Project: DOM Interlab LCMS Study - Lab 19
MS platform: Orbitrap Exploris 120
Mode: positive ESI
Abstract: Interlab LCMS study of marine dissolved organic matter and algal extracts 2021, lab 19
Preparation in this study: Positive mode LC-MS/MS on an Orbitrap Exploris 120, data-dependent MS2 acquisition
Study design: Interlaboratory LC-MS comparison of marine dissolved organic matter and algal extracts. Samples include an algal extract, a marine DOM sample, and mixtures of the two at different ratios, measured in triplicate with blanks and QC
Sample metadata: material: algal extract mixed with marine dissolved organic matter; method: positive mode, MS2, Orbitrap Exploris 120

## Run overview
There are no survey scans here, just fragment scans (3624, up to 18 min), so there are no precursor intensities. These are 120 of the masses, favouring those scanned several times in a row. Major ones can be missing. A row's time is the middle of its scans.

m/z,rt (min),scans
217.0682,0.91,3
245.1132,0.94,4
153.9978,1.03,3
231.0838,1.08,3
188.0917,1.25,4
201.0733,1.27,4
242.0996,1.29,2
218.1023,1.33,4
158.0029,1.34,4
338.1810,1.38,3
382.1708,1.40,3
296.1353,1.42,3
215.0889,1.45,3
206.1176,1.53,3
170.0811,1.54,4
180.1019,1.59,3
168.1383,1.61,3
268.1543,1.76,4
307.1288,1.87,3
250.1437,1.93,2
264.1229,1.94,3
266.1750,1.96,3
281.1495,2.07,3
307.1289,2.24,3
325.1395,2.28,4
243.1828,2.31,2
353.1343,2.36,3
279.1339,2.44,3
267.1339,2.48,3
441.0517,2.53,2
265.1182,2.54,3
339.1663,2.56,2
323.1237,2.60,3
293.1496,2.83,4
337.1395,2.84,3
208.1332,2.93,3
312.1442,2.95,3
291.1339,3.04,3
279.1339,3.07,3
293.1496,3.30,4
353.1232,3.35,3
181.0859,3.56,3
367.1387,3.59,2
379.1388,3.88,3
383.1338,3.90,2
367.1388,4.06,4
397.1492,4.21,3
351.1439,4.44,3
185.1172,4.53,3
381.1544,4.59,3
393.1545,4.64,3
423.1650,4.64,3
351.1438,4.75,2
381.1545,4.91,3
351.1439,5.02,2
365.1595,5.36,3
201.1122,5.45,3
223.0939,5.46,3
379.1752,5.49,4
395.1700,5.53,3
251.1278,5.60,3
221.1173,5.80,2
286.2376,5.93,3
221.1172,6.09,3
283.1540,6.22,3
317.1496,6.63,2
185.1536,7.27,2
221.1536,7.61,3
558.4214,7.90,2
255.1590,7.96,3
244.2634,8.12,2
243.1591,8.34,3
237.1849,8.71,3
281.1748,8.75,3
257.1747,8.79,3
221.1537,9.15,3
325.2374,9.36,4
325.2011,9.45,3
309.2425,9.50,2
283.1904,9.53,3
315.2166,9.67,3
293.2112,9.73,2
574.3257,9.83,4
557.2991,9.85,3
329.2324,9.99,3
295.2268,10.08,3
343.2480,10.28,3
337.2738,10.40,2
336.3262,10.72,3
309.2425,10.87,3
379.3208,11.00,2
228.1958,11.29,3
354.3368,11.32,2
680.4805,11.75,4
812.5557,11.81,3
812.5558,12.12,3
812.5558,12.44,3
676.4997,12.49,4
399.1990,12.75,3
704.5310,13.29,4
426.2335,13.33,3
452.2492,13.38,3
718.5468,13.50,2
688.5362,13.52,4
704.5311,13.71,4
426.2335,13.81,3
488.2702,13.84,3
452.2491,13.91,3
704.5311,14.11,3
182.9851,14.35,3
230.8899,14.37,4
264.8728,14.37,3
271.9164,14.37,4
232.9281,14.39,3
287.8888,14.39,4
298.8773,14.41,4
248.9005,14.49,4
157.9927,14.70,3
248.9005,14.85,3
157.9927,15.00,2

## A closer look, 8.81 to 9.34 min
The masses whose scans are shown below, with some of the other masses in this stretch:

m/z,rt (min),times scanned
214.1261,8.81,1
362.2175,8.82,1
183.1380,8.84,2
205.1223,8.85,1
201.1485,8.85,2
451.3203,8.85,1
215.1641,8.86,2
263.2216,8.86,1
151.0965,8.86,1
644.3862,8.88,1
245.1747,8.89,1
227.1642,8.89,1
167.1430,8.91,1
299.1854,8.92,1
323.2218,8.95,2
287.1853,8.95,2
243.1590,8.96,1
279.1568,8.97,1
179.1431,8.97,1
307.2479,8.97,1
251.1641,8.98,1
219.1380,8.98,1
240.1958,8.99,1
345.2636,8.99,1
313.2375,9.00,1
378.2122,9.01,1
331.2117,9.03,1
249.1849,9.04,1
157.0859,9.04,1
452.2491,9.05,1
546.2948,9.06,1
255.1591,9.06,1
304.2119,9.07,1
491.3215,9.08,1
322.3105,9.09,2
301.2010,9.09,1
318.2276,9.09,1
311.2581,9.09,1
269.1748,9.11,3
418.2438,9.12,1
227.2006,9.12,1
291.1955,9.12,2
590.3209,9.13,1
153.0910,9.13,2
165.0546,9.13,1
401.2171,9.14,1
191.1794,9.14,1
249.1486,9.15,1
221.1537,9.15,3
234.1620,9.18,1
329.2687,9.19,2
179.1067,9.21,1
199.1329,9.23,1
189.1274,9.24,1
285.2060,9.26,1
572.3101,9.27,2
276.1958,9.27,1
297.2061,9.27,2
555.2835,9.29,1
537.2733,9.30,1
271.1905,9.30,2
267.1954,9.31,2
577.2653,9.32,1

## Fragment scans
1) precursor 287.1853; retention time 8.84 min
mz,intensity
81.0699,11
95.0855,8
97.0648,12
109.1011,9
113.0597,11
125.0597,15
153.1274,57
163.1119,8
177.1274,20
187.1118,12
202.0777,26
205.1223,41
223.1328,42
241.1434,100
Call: C15H27O5+; most likely C15H26O5 as [M+H]+. No structure assigned.
Peak assignments: 241.1434 = C13H21O4+ loss of C2H6O | 223.1328 = C13H19O3+ | 205.1223 = C13H17O2+ | 187.1118 = C13H15O+ | 177.1274 = C12H17O+ | 153.1274 = C10H17O+ | 125.0597 = C7H9O2+ | 113.0597 = C6H9O2+ | 109.1011 = C8H13+ | 97.0648 = C6H9O+ | 95.0855 = C7H11+ | 81.0699 = C6H9+

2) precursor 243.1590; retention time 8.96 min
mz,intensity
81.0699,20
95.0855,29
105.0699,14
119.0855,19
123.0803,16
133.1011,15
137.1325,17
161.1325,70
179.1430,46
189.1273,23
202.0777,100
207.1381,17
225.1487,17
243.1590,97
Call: C13H23O4+; most likely C13H22O4 as [M+H]+. No structure assigned.
Peak assignments: 243.1590 = C13H23O4+ precursor | 225.1487 = C13H21O3+ loss of H2O | 207.1381 = C13H19O2+ loss of 2 H2O | 189.1273 = C13H17O+ loss of 3 H2O | 179.1430 = C12H19O+ loss of CH2O2 + H2O | 161.1325 = C12H17+ | 137.1325 = C10H17+ | 133.1011 = C10H13+ | 119.0855 = C9H11+ | 105.0699 = C8H9+ | 95.0855 = C7H11+ | 81.0699 = C6H9+

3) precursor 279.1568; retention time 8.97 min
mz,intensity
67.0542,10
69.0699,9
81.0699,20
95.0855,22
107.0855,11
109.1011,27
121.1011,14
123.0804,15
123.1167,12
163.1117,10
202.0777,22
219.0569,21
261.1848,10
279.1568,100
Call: C14H24NaO4+; most likely C14H24O4 as [M+Na]+. No structure assigned.
Peak assignments: 279.1568 = C14H24NaO4+ precursor | 163.1117 = C11H15O+ | 109.1011 = C8H13+ | 107.0855 = C8H11+ | 95.0855 = C7H11+ | 81.0699 = C6H9+ | 69.0699 = C5H9+ | 67.0542 = C5H7+

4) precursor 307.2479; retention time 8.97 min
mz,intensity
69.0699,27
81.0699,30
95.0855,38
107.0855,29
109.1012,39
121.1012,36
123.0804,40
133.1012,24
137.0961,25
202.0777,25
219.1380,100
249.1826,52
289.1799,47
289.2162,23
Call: C16H35O5+; most likely C16H34O5 as [M+H]+. No structure assigned. A better scan would help confirm this.
Peak assignments: 133.1012 = C10H13+ | 109.1012 = C8H13+ | 107.0855 = C8H11+ | 95.0855 = C7H11+ | 81.0699 = C6H9+ | 69.0699 = C5H9+
Structure candidates for C16H34O5 [M+H]+, most likely first: CCCCCCCCOCCOCCOCCOCCO: 0.12 | not listed: 0.88

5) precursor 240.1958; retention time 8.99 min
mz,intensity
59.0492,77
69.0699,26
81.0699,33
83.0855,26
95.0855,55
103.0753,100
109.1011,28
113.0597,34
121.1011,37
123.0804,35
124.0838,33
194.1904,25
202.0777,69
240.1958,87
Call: Tentative composition C14H26NO2+.
Peak assignments: 240.1958 = C14H26NO2+ precursor | 194.1904 = C13H24N+ loss of CH2O2 | 113.0597 = C6H9O2+ | 109.1011 = C8H13+ | 103.0753 = C5H11O2+ | 95.0855 = C7H11+ | 83.0855 = C6H11+ | 81.0699 = C6H9+ | 69.0699 = C5H9+ | 59.0492 = C3H7O+

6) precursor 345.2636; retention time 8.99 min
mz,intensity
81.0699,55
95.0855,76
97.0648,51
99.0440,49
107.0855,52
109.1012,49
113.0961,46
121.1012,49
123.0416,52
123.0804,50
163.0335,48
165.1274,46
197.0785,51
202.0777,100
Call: C19H37O5+; most likely C19H36O5 as [M+H]+. No structure assigned.
Peak assignments: 165.1274 = C11H17O+ | 113.0961 = C7H13O+ | 109.1012 = C8H13+ | 107.0855 = C8H11+ | 99.0440 = C5H7O2+ | 97.0648 = C6H9O+ | 95.0855 = C7H11+ | 81.0699 = C6H9+

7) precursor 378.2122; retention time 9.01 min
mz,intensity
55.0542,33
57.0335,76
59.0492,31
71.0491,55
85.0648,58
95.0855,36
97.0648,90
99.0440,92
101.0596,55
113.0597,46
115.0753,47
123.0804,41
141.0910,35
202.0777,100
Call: C17H32NO8+; most likely C17H28O8 as [M+NH4]+. No structure assigned.
Peak assignments: 141.0910 = C8H13O2+ | 115.0753 = C6H11O2+ | 113.0597 = C6H9O2+ | 101.0596 = C5H9O2+ | 99.0440 = C5H7O2+ | 97.0648 = C6H9O+ | 95.0855 = C7H11+ | 85.0648 = C5H9O+ | 71.0491 = C4H7O+ | 59.0492 = C3H7O+ | 57.0335 = C3H5O+ | 55.0542 = C4H7+
Structure candidates for C17H28O8 [M+NH4]+, most likely first: C(OCC(COCC1CO1)(COCC1CO1)COCC1CO1)C1CO1: 0.12 | not listed: 0.88

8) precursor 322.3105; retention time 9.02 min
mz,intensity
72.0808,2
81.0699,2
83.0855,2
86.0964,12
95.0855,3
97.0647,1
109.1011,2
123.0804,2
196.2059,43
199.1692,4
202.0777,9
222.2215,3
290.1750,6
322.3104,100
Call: Tentative composition C21H40NO+. Another ion of the same compound would help confirm this.
Peak assignments: 322.3104 = C21H40NO+ precursor | 222.2215 = C15H28N+ | 196.2059 = C13H26N+ | 109.1011 = C8H13+ | 95.0855 = C7H11+ | 86.0964 = C5H12N+ | 83.0855 = C6H11+ | 81.0699 = C6H9+ | 72.0808 = C4H10N+

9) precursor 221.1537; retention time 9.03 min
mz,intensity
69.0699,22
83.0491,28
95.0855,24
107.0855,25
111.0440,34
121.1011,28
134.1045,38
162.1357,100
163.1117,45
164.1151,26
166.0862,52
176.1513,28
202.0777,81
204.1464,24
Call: Tentative composition C14H21O2+. Some main peaks are unassigned, so the spectrum may be mixed.

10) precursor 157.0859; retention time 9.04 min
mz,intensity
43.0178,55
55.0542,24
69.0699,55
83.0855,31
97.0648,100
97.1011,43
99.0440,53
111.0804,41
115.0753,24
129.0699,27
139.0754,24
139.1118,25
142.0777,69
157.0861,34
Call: C8H13O3+; most likely C8H12O3 as [M+H]+. No structure assigned.
Peak assignments: 157.0861 = C8H13O3+ precursor | 139.0754 = C8H11O2+ loss of H2O | 115.0753 = C6H11O2+ loss of C2H2O | 111.0804 = C7H11O+ loss of CH2O2 | 99.0440 = C5H7O2+ loss of C3H6O | 97.0648 = C6H9O+ loss of C2H4O2 | 83.0855 = C6H11+ loss of C2H2O3 | 69.0699 = C5H9+ loss of C3H4O3 | 55.0542 = C4H7+ | 43.0178 = C2H3O+

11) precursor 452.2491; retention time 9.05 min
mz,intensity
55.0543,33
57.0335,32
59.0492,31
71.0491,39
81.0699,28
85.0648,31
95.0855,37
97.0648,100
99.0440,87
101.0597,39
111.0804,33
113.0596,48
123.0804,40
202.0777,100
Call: Fragments with one fitting formula: 113.0596 C6H9O2+, 111.0804 C7H11O+, 101.0597 C5H9O2+, 99.0440 C5H7O2+, 97.0648 C6H9O+, 95.0855 C7H11+, 85.0648 C5H9O+, 81.0699 C6H9+, 71.0491 C4H7O+, 59.0492 C3H7O+, 57.0335 C3H5O+, 55.0543 C4H7+.

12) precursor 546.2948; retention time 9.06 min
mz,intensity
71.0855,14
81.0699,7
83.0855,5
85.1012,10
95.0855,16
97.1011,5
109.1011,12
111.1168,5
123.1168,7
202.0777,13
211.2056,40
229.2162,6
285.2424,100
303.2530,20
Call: Tentatively the lipid SQMG 14:0 (C23H44O11S, [M+NH4]+).
Peak assignments: 303.2530 = C17H35O4+ | 285.2424 = C17H33O3+ | 229.2162 = C14H29O2+ | 211.2056 = C14H27O+ | 111.1168 = C8H15+ | 109.1011 = C8H13+ | 97.1011 = C7H13+ | 95.0855 = C7H11+ | 85.1012 = C6H13+ | 83.0855 = C6H11+ | 81.0699 = C6H9+ | 71.0855 = C5H11+

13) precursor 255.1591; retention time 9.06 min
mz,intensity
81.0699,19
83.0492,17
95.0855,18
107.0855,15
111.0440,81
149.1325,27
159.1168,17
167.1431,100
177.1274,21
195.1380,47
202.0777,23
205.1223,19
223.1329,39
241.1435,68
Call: C14H23O4+; most likely C14H22O4 as [M+H]+. No structure assigned.
Peak assignments: 241.1435 = C13H21O4+ loss of CH2 | 223.1329 = C13H19O3+ loss of CH4O | 205.1223 = C13H17O2+ | 195.1380 = C12H19O2+ loss of C2H4O2 | 177.1274 = C12H17O+ loss of C2H6O3 | 167.1431 = C11H19O+ loss of C3H4O3 | 159.1168 = C12H15+ | 149.1325 = C11H17+ | 111.0440 = C6H7O2+ | 107.0855 = C8H11+ | 95.0855 = C7H11+ | 83.0492 = C5H7O+ | 81.0699 = C6H9+

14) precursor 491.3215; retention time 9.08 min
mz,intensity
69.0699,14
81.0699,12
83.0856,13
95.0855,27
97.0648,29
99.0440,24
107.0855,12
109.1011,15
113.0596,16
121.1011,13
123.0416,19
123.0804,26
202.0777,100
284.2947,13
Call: Tentative composition C26H43N4O5+. The call may need more than this one scan.
Peak assignments: 284.2947 = C18H38NO+ | 113.0596 = C6H9O2+ | 109.1011 = C8H13+ | 107.0855 = C8H11+ | 99.0440 = C5H7O2+ | 97.0648 = C6H9O+ | 95.0855 = C7H11+ | 83.0856 = C6H11+ | 81.0699 = C6H9+ | 69.0699 = C5H9+

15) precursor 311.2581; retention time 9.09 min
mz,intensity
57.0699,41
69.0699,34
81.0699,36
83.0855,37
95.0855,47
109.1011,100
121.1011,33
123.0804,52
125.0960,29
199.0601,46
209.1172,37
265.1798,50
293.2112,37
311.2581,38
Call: Likely S-Methoprene, COC(C)(C)CCCC(C)CC=CC(C)=CC(=O)OC(C)C or a close isomer (C19H34O3, [M+H]+).
Peak assignments: 311.2581 = C19H35O3+ precursor | 125.0960 = C8H13O+ | 109.1011 = C8H13+ | 95.0855 = C7H11+ | 83.0855 = C6H11+ | 81.0699 = C6H9+ | 69.0699 = C5H9+ | 57.0699 = C4H9+
Structure candidates for C19H34O3 [M+H]+, most likely first: S-Methoprene, COC(C)(C)CCCC(C)CC=CC(C)=CC(=O)OC(C)C: 0.44 | CCC(C)CC(C)CC(C)CC(C)C1=C(C)C(=O)C(C)(O)O1: 0.09 | COC(C)(C)CCCC(C)CC=C(C(C)=CC(=O)O)C(C)C: 0.05 | not listed: 0.42

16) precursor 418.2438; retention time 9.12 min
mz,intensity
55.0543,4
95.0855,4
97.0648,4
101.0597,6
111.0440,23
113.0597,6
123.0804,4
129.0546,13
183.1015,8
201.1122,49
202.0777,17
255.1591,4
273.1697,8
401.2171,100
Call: [M+NH4]+ of C20H32O8; best candidate, uncertain: (AA-BD)2 cylic, O=C1CCCCC(=O)OCCCCOC(=O)CCCCC(=O)OCCCCO1.
Peak assignments: 401.2171 = C20H33O8+ loss of NH3 | 273.1697 = C14H25O5+ | 255.1591 = C14H23O4+ | 201.1122 = C10H17O4+ | 183.1015 = C10H15O3+ | 129.0546 = C6H9O3+ | 113.0597 = C6H9O2+ | 111.0440 = C6H7O2+ | 101.0597 = C5H9O2+
Structure candidates for C20H32O8 [M+NH4]+, most likely first: (AA-BD)2 cylic, O=C1CCCCC(=O)OCCCCOC(=O)CCCCC(=O)OCCCCO1: 0.68 | not listed: 0.32

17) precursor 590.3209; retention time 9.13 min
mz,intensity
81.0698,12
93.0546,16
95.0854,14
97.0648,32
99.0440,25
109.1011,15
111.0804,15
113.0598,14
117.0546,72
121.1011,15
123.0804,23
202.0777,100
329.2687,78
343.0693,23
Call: C25H52NO12S+; most likely C25H48O12S as [M+NH4]+. No structure assigned.
Peak assignments: 329.2687 = C19H37O4+ | 117.0546 = C5H9O3+ | 113.0598 = C6H9O2+ | 111.0804 = C7H11O+ | 109.1011 = C8H13+ | 99.0440 = C5H7O2+ | 97.0648 = C6H9O+ | 95.0854 = C7H11+ | 93.0546 = C3H9O3+ | 81.0698 = C6H9+

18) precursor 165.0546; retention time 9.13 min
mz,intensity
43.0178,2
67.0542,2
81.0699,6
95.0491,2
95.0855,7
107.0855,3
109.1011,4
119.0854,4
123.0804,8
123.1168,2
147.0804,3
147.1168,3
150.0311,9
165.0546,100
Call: Composition C9H9O3+; not identified further.

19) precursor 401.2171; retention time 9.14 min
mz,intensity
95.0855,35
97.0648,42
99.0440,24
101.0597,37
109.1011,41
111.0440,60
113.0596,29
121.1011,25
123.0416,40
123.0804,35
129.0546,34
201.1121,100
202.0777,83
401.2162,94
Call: Appears at about the same time as scan 16, and together they fit one molecule, C20H32O8, as [M+NH4]+ there and [M+H]+ here. That would make the ion C20H33O8+.
Peak assignments: 401.2162 = C20H33O8+ precursor | 201.1121 = C10H17O4+ | 129.0546 = C6H9O3+ | 113.0596 = C6H9O2+ | 111.0440 = C6H7O2+ | 109.1011 = C8H13+ | 101.0597 = C5H9O2+ | 99.0440 = C5H7O2+ | 97.0648 = C6H9O+ | 95.0855 = C7H11+

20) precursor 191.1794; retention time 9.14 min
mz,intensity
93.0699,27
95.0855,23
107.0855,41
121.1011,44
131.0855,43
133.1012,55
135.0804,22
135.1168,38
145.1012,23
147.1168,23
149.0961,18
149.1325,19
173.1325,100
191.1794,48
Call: Composition C14H23+; not identified further.
Peak assignments: 191.1794 = C14H23+ precursor | 149.1325 = C11H17+ loss of C3H6 | 147.1168 = C11H15+ loss of C3H8 | 135.1168 = C10H15+ loss of C4H8 | 133.1012 = C10H13+ loss of C4H10 | 107.0855 = C8H11+ loss of C6H12 | 95.0855 = C7H11+ loss of C7H12 | 93.0699 = C7H9+ loss of C7H14

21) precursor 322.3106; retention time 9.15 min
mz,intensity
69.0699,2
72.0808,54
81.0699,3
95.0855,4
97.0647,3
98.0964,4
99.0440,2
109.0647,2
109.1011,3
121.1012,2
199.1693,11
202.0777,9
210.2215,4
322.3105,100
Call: Tentative composition C21H40NO+.
Peak assignments: 322.3105 = C21H40NO+ precursor | 210.2215 = C14H28N+ | 109.1011 = C8H13+ | 109.0647 = C7H9O+ | 98.0964 = C6H12N+ | 97.0647 = C6H9O+ | 95.0855 = C7H11+ | 81.0699 = C6H9+ | 72.0808 = C4H10N+ | 69.0699 = C5H9+

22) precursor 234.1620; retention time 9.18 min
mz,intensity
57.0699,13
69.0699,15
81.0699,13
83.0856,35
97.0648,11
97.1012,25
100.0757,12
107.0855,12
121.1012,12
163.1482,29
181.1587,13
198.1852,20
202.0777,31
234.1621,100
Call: Tentatively 12-chlorododecanamide, NC(=O)CCCCCCCCCCCCl or a related isomer (C12H24ClNO, [M+H]+). A better scan would help confirm this.
Peak assignments: 234.1621 = C12H25ClNO+ precursor | 198.1852 = C12H24NO+ loss of HCl | 107.0855 = C8H11+ | 100.0757 = C5H10NO+ | 97.1012 = C7H13+ | 97.0648 = C6H9O+ | 83.0856 = C6H11+ | 81.0699 = C6H9+ | 69.0699 = C5H9+ | 57.0699 = C4H9+

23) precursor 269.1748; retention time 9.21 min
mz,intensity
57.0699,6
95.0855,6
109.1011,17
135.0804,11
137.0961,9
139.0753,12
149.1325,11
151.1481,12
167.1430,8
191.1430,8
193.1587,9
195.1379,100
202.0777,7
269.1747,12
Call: C15H25O4+; most likely C15H24O4 as [M+H]+. No structure assigned.
Peak assignments: 269.1747 = C15H25O4+ precursor | 195.1379 = C12H19O2+ loss of C3H6O2 | 193.1587 = C13H21O+ loss of C2H4O3 | 191.1430 = C13H19O+ loss of C2H6O3 | 167.1430 = C11H19O+ | 151.1481 = C11H19+ | 149.1325 = C11H17+ | 139.0753 = C8H11O2+ | 135.0804 = C9H11O+ | 109.1011 = C8H13+ | 95.0855 = C7H11+ | 57.0699 = C4H9+

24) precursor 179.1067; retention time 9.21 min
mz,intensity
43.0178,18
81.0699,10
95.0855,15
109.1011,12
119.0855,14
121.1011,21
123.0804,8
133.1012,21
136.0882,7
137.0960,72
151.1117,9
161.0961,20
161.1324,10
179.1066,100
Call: C11H15O2+; most likely C11H14O2 as [M+H]+. No structure assigned. Class: Organooxygen compounds.
Peak assignments: 179.1066 = C11H15O2+ precursor | 161.0961 = C11H13O+ loss of H2O | 151.1117 = C10H15O+ loss of CO | 136.0882 = C9H12O+• | 133.1012 = C10H13+ loss of CH2O2 | 119.0855 = C9H11+ loss of C2H4O2 | 109.1011 = C8H13+ loss of C3H2O2 | 95.0855 = C7H11+ loss of C4H4O2 | 81.0699 = C6H9+ loss of C5H6O2 | 43.0178 = C2H3O+
Structure candidates for C11H14O2 [M+H]+, most likely first: 3-acetyl-2,4,4-trimethylcyclohexa-2,5-dien-1-one, CC(=O)C1=C(C)C(=O)C=CC1(C)C: 0.16 | 2,6-dimethyl-6-(2-oxopropyl)cyclohexa-2,4-dien-1-one, CC(=O)CC1(C)C=CC=C(C)C1=O: 0.10 | 5-acetyl-4,6,6-trimethylcyclohexa-2,4-dien-1-one, CC(=O)C1=C(C)C=CC(=O)C1(C)C: 0.07 | not listed: 0.67

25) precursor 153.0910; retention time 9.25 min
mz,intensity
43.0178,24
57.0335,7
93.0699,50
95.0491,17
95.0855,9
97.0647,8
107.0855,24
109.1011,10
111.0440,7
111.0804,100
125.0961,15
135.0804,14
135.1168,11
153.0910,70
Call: Composition C9H13O2+; not identified further.
Peak assignments: 153.0910 = C9H13O2+ precursor | 135.0804 = C9H11O+ loss of H2O | 125.0961 = C8H13O+ loss of CO | 111.0804 = C7H11O+ loss of C2H2O | 111.0440 = C6H7O2+ loss of C3H6 | 109.1011 = C8H13+ loss of CO2 | 107.0855 = C8H11+ loss of CH2O2 | 97.0647 = C6H9O+ loss of C3H4O | 95.0855 = C7H11+ loss of C2H2O2 | 95.0491 = C6H7O+ loss of C3H6O | 93.0699 = C7H9+ loss of C2H4O2 | 57.0335 = C3H5O+ loss of C6H8O | 43.0178 = C2H3O+

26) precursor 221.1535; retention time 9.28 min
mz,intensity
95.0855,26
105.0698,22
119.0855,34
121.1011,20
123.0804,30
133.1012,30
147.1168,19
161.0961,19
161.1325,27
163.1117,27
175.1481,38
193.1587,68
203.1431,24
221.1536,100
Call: Composition C14H21O2+; not identified further.
Peak assignments: 221.1536 = C14H21O2+ precursor | 203.1431 = C14H19O+ loss of H2O | 193.1587 = C13H21O+ loss of CO | 175.1481 = C13H19+ loss of CH2O2 | 163.1117 = C11H15O+ loss of C3H6O | 161.1325 = C12H17+ loss of C2H4O2 | 161.0961 = C11H13O+ loss of C3H8O | 147.1168 = C11H15+ loss of C3H6O2 | 133.1012 = C10H13+ loss of C4H8O2 | 119.0855 = C9H11+ | 105.0698 = C8H9+ | 95.0855 = C7H11+

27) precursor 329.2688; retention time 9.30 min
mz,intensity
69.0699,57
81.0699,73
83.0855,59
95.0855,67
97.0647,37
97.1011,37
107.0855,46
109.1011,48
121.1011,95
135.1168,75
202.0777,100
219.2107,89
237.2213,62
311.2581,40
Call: Composition C19H37O4+; not identified further. Class: Glycerolipids.
Peak assignments: 311.2581 = C19H35O3+ loss of H2O | 237.2213 = C16H29O+ loss of C3H8O3 | 219.2107 = C16H27+ | 135.1168 = C10H15+ | 109.1011 = C8H13+ | 107.0855 = C8H11+ | 97.1011 = C7H13+ | 97.0647 = C6H9O+ | 95.0855 = C7H11+ | 83.0855 = C6H11+ | 81.0699 = C6H9+ | 69.0699 = C5H9+

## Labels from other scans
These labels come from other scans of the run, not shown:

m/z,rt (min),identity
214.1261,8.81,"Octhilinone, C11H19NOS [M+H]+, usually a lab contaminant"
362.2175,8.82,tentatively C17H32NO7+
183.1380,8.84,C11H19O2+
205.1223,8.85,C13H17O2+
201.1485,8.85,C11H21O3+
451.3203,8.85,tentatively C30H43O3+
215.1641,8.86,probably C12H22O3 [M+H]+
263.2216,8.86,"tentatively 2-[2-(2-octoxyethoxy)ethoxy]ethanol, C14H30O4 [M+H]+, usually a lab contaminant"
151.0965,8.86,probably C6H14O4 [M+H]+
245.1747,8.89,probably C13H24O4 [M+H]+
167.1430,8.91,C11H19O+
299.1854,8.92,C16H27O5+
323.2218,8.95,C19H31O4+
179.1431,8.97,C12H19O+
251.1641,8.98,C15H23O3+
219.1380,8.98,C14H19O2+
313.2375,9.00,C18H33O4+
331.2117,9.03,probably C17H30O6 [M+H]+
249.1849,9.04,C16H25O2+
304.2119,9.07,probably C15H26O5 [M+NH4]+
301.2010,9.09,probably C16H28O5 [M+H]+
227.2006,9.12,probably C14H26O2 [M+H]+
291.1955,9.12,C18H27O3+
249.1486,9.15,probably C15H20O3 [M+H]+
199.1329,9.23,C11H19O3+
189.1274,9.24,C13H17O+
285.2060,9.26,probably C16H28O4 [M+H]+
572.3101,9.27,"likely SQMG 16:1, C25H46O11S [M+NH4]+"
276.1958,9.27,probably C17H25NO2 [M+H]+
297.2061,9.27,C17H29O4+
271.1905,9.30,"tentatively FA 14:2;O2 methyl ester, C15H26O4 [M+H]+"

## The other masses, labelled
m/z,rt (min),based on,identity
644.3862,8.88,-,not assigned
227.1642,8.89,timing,probably [M+H-H2O]+ of the molecule that gives 245.1747 (C13H24O4)
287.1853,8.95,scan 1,probably C15H26O5 [M+H]+
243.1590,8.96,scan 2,probably C13H22O4 [M+H]+
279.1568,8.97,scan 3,probably C14H24O4 [M+Na]+
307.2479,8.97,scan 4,probably C16H34O5 [M+H]+
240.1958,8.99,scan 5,tentatively C14H26NO2+
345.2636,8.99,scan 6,probably C19H36O5 [M+H]+
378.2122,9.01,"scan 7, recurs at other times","probably C17H28O8 [M+NH4]+ (perhaps background, or a peak's tail)"
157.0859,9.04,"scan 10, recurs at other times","probably C8H12O3 [M+H]+ (perhaps background, or a peak's tail)"
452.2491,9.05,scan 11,not assigned
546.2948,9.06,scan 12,"tentatively SQMG 14:0, C23H44O11S [M+NH4]+"
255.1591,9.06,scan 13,probably C14H22O4 [M+H]+
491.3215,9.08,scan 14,tentatively C26H43N4O5+
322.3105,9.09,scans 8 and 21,tentatively C21H40NO+
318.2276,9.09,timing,probably [M+NH4]+ of the molecule that gives 301.2010 (C16H28O5)
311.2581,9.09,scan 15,"likely S-Methoprene or an isomer, C19H34O3 [M+H]+"
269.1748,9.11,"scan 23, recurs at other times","probably C15H24O4 [M+H]+ (perhaps background, or a peak's tail)"
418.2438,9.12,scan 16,"tentatively (AA-BD)2 cylic, C20H32O8 [M+NH4]+, usually a lab contaminant"
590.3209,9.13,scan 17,probably C25H48O12S [M+NH4]+
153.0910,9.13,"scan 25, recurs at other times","C9H13O2+ (perhaps background, or a peak's tail)"
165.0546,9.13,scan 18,probably C9H9O3+
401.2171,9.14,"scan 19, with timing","probably [M+H]+ of the molecule that gives 418.2438 (tentatively (AA-BD)2 cylic), usually a lab contaminant"
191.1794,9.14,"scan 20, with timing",probably [M+H-2H2O]+ of the molecule that gives 227.2006 (C14H26O2)
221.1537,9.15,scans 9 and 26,tentatively C14H21O2+ (the spectrum may be mixed)
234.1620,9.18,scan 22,"tentatively 12-chlorododecanamide or an isomer, C12H24ClNO [M+H]+"
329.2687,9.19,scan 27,C19H37O4+
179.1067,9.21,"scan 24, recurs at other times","probably C11H14O2 [M+H]+ (perhaps background, or a peak's tail)"
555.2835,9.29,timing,probably [M+H]+ of the molecule that gives 572.3101 (likely SQMG 16:1)
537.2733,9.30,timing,probably [M+H-H2O]+ of the molecule that gives 572.3101 (likely SQMG 16:1)
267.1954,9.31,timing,probably [M+H-H2O]+ of the molecule that gives 285.2060 (C16H28O4)
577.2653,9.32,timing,probably [M+Na]+ of the molecule that gives 572.3101 (likely SQMG 16:1)

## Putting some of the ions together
- At 8.89 min, 2 masses probably come from one molecule, C13H24O4: 245.1747 [M+H]+ and 227.1642 [M+H-H2O]+.
- At 9.09 min, 2 masses probably come from one molecule, C16H28O5: 301.2010 [M+H]+ and 318.2276 [M+NH4]+.
- At 9.12 min, 2 masses probably come from one molecule, tentatively (AA-BD)2 cylic (C20H32O8), usually a lab contaminant: 418.2438 [M+NH4]+ and 401.2171 [M+H]+.
- At 9.12 min, 2 masses probably come from one molecule, C14H26O2: 227.2006 [M+H]+ and 191.1794 [M+H-2H2O]+.
- At 9.26 min, 2 masses probably come from one molecule, C16H28O4: 285.2060 [M+H]+ and 267.1954 [M+H-H2O]+.
- At 9.27 min, 4 masses probably come from one molecule, likely SQMG 16:1 (C25H46O11S): 572.3101 [M+NH4]+, 555.2835 [M+H]+, 577.2653 [M+Na]+ and 537.2733 [M+H-H2O]+.